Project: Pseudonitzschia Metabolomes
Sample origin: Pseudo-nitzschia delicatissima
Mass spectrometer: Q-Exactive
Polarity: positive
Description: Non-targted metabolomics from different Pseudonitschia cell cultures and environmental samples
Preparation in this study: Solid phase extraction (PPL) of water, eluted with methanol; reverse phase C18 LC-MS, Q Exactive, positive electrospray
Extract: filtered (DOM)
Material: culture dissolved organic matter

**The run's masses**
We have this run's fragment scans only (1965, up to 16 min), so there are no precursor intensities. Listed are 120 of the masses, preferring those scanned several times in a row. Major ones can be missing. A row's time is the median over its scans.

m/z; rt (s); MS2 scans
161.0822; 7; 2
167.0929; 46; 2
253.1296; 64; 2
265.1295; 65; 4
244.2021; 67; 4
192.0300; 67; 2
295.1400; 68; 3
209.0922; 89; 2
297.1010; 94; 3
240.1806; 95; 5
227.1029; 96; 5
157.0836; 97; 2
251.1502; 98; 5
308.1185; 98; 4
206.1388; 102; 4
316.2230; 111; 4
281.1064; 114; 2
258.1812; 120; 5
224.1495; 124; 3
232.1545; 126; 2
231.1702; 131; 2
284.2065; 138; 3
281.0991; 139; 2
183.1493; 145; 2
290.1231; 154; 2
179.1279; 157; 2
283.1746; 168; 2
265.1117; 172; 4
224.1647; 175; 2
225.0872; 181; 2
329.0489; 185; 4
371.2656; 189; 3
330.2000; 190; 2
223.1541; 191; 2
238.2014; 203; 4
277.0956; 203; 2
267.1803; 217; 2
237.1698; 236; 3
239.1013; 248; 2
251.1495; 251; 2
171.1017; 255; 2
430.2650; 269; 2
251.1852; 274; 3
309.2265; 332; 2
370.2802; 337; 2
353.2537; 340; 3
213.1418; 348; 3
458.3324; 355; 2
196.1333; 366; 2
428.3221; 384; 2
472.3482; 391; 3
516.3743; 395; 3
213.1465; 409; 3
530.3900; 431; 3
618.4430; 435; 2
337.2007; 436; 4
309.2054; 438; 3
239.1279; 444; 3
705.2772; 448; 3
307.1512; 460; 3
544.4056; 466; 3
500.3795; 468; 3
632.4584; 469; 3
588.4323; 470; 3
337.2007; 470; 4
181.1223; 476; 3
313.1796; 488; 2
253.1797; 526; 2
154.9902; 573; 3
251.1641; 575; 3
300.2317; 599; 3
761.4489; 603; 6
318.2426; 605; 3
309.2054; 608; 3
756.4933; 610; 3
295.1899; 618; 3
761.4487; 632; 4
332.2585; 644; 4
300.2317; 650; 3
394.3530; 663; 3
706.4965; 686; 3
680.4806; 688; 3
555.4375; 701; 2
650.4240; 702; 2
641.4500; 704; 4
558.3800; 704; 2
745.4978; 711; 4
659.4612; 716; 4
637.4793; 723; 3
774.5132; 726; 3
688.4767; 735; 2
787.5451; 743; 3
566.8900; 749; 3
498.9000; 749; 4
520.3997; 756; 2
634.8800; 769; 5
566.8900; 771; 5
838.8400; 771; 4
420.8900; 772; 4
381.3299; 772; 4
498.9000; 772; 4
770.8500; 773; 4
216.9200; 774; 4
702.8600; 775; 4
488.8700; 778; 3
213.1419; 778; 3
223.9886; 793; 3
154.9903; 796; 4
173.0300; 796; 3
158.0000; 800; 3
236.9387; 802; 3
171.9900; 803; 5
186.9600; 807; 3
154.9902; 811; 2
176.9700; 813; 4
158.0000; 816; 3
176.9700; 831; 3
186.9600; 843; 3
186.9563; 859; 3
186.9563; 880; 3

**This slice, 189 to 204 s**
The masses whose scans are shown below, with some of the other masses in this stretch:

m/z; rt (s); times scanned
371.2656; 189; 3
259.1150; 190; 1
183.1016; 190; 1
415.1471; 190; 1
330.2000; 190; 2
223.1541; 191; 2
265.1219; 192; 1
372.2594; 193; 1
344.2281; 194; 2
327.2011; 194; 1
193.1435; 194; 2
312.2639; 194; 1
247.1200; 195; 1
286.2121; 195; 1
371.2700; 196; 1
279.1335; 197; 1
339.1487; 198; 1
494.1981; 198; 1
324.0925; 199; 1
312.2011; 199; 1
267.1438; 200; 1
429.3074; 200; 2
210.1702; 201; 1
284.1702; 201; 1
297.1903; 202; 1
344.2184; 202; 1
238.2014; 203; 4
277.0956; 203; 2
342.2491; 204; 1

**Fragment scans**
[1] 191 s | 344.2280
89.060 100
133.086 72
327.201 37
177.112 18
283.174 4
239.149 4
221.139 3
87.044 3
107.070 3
Fragments: 327.201 C14H31O8+, 283.174 C12H27O7+, 177.112 C8H17O4+, 133.086 C6H13O3+, 89.060 C4H9O2+. Best structure, with high confidence: heptaethylene glycol, OCCOCCOCCOCCOCCOCCOCCO (C14H30O8, [M+NH4]+). Confidence 0.96. Class: Organooxygen compounds.
Possible structures for C14H30O8 [M+NH4]+ (probability):
  96% heptaethylene glycol, OCCOCCOCCOCCOCCOCCOCCO
  4% something else

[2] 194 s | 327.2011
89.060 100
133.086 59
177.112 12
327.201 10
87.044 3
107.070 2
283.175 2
Appears at about the same time as scan 1, and together they fit one molecule, C14H30O8, as [M+NH4]+ there and [M+H]+ here. That would make the ion C14H31O8+.

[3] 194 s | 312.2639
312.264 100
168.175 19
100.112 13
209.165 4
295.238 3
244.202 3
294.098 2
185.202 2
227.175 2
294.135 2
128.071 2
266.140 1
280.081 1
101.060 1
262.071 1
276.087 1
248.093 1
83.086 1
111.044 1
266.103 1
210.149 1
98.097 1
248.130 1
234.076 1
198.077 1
Assigned product ions: 295.238 C17H31N2O2+, 244.202 C12H26N3O2+, 209.165 C12H21N2O+, 185.202 C11H25N2+, 168.175 C11H22N+, 100.112 C6H14N+. The ion is C17H34N3O2+. Confidence 0.97.

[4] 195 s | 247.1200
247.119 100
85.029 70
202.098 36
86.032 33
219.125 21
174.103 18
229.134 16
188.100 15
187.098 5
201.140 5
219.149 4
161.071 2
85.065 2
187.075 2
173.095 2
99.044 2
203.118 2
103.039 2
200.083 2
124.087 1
Losses from the precursor: CO to 219.125, CH3NO to 202.098. Ion formula probably C12H15N4O2+. This scan alone may not settle the call. Confidence 0.69.

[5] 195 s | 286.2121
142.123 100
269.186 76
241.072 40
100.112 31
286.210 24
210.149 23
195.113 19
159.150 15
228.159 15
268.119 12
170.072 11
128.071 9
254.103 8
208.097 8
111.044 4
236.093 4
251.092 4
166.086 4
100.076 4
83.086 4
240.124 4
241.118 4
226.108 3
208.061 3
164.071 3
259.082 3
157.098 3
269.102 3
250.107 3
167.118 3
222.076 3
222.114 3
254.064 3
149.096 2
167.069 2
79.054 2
Losses from the precursor: NH3 to 269.186. Assigned ions: 269.186 C14H25N2O3+, 228.159 C12H22NO3+, 210.149 C12H20NO2+, 159.150 C8H19N2O+, 142.123 C8H16NO+, 100.112 C6H14N+. Ion C14H28N3O3+, likely [M+H]+ of C14H27N3O3; structure open. Confidence 0.81.

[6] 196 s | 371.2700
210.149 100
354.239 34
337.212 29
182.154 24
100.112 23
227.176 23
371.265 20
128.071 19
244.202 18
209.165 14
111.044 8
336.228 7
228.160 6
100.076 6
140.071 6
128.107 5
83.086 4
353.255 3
By mass alone: 140.071 C7H10NO2+, 128.071 C6H10NO2+, 111.044 C6H7O2+, 100.112 C6H14N+, 100.076 C5H10NO+.

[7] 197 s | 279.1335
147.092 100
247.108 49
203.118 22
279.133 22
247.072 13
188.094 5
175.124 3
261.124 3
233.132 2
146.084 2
Losses from the precursor: CH4O to 247.108, C5H8O4 to 147.092. Tentatively alpha-ribazole, Cc1cc2ncn(C3OC(CO)C(O)C3O)c2cc1C (C14H18N2O4, [M+H]+). Confidence 0.69. Class: Nucleoside and nucleotide analogues.
Possible structures for C14H18N2O4 [M+H]+ (probability):
  69% alpha-ribazole, Cc1cc2ncn(C3OC(CO)C(O)C3O)c2cc1C
  31% something else

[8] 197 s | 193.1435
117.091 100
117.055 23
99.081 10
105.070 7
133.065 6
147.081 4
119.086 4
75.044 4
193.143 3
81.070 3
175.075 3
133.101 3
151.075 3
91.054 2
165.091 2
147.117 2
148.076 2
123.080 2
Assigned product ions: 117.091 C6H13O2+, 99.081 C6H11O+. Ion C9H21O4+, likely [M+H]+ of C9H20O4; structure open. Confidence 0.97. Class: Organooxygen compounds.

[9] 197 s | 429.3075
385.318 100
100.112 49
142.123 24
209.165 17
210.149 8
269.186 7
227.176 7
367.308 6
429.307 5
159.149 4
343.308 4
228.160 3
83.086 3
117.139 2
Ion C21H41N4O5+, likely [M+H]+ of C21H40N4O5; structure open. Confidence 0.95. Class: Fatty Acyls.

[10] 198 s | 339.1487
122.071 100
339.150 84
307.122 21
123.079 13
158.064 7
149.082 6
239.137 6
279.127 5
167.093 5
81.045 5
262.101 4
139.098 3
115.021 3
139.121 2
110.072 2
Losses from the precursor: CH4O to 307.122. Fragment formulas: 307.122 C14H19N4O2S+, 158.064 C7H12NOS+, 122.071 C6H8N3+. Ion formula probably C15H23N4O3S+. Confidence 0.51.

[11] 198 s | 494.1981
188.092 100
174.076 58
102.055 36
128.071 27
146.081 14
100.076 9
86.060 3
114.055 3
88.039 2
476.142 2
Fragments: 188.092 C8H14NO4+, 174.076 C7H12NO4+, 146.081 C6H12NO3+, 128.071 C6H10NO2+, 102.055 C4H8NO2+, 100.076 C5H10NO+. Ion formula probably C19H32N3O12+. Confidence 0.50.

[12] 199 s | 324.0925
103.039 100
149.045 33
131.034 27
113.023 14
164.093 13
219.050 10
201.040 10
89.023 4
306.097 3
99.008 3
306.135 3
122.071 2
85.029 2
The ion is C11H18NO10+. Confidence 0.99. Class: Carboxylic acids and derivatives.

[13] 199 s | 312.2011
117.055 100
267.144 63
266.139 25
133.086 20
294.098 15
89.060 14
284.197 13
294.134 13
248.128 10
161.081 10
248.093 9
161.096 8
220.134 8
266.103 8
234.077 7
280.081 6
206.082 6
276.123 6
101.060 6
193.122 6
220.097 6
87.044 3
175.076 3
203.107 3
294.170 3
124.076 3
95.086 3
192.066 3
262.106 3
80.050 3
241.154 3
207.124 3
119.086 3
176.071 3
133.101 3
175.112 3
Losses from the precursor: C2H7N to 267.144. Fragments: 267.144 C11H23O7+, 161.096 C11H13O+, 161.081 C7H13O4+, 133.086 C6H13O3+, 117.055 C5H9O3+, 89.060 C4H9O2+. Ion C13H30NO7+, likely [M+NH4]+ of C13H26O7; structure open. Confidence 0.74.

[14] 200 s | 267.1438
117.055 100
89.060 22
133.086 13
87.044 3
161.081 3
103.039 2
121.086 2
Fragments: 117.055 C5H9O3+, 89.060 C4H9O2+. The ion is C11H23O7+. Confidence 1.00. Class: Carboxylic acids and derivatives.

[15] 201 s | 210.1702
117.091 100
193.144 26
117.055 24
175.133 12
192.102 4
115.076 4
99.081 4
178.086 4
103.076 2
Assigned product ions: 193.144 C9H21O4+, 175.133 C9H19O3+, 117.091 C6H13O2+. Ion C9H24NO4+, likely [M+NH4]+ of C9H20O4; structure open. Confidence 0.96. Class: Organooxygen compounds.

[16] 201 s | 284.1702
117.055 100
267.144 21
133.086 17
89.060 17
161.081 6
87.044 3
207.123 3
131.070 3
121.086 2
Losses from the precursor: NH3 to 267.144. Fragment formulas: 267.144 C11H23O7+, 133.086 C6H13O3+, 117.055 C5H9O3+, 89.060 C4H9O2+. Tentatively COC(=O)COCCOCCOCCOCCO (C11H22O7, [M+NH4]+). Confidence 0.69. Class: Carboxylic acids and derivatives.
Possible structures for C11H22O7 [M+NH4]+ (probability):
  69% COC(=O)COCCOCCOCCOCCO
  31% something else

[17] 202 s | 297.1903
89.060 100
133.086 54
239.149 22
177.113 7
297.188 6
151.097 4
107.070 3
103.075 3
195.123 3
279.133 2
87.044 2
Fragment formulas: 133.086 C6H13O3+, 89.060 C4H9O2+. Ion C13H29O7+, likely [M+H]+ of C13H28O7; structure open. Confidence 0.99.

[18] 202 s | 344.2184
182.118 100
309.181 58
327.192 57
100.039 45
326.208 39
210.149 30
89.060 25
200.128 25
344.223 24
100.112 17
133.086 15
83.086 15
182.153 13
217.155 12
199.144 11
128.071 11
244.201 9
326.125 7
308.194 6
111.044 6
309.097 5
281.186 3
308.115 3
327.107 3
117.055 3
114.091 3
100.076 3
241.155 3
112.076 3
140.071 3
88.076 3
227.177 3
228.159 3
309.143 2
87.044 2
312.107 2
Ion C16H30N3O5+, likely [M+H]+ of C16H29N3O5; structure open. Confidence 0.94.

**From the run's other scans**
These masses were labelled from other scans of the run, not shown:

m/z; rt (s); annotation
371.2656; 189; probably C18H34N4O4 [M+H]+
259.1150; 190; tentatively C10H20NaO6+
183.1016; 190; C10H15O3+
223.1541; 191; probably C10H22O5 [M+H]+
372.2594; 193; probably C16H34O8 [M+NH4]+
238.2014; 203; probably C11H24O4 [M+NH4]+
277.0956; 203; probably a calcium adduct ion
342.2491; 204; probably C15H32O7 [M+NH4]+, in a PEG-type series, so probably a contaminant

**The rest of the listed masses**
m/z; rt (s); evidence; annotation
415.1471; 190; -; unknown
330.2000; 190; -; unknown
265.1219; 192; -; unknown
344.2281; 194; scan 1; heptaethylene glycol, C14H30O8 [M+NH4]+, usually a lab contaminant
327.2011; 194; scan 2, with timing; probably [M+H]+ of the molecule that gives 344.2281 (heptaethylene glycol), usually a lab contaminant
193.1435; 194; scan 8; probably C9H20O4 [M+H]+
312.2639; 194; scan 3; C17H34N3O2+
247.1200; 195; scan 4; tentatively C12H15N4O2+
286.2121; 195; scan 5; probably C14H27N3O3 [M+H]+
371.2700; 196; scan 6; unknown
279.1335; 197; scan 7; tentatively alpha-ribazole, C14H18N2O4 [M+H]+
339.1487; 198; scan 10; tentatively C15H23N4O3S+
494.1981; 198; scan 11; tentatively C19H32N3O12+
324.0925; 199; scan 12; C11H18NO10+
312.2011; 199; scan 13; probably C13H26O7 [M+NH4]+
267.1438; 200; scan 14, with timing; probably [M+H]+ of the molecule that gives 284.1702 (tentatively COC(=O)COCCOCCOCCOCCO), usually a lab contaminant
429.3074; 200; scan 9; probably C21H40N4O5 [M+H]+
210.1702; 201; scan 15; probably C9H20O4 [M+NH4]+
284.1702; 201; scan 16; tentatively COC(=O)COCCOCCOCCOCCO, C11H22O7 [M+NH4]+, usually a lab contaminant
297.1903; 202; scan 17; probably C13H28O7 [M+H]+
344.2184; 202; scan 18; probably C16H29N3O5 [M+H]+

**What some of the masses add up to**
- At 194 s, 2 masses probably come from one molecule, heptaethylene glycol (C14H30O8), usually a lab contaminant: 344.2281 [M+NH4]+ and 327.2011 [M+H]+.
- At 201 s, 2 masses probably come from one molecule, tentatively COC(=O)COCCOCCOCCOCCO (C11H22O7), usually a lab contaminant: 284.1702 [M+NH4]+ and 267.1438 [M+H]+.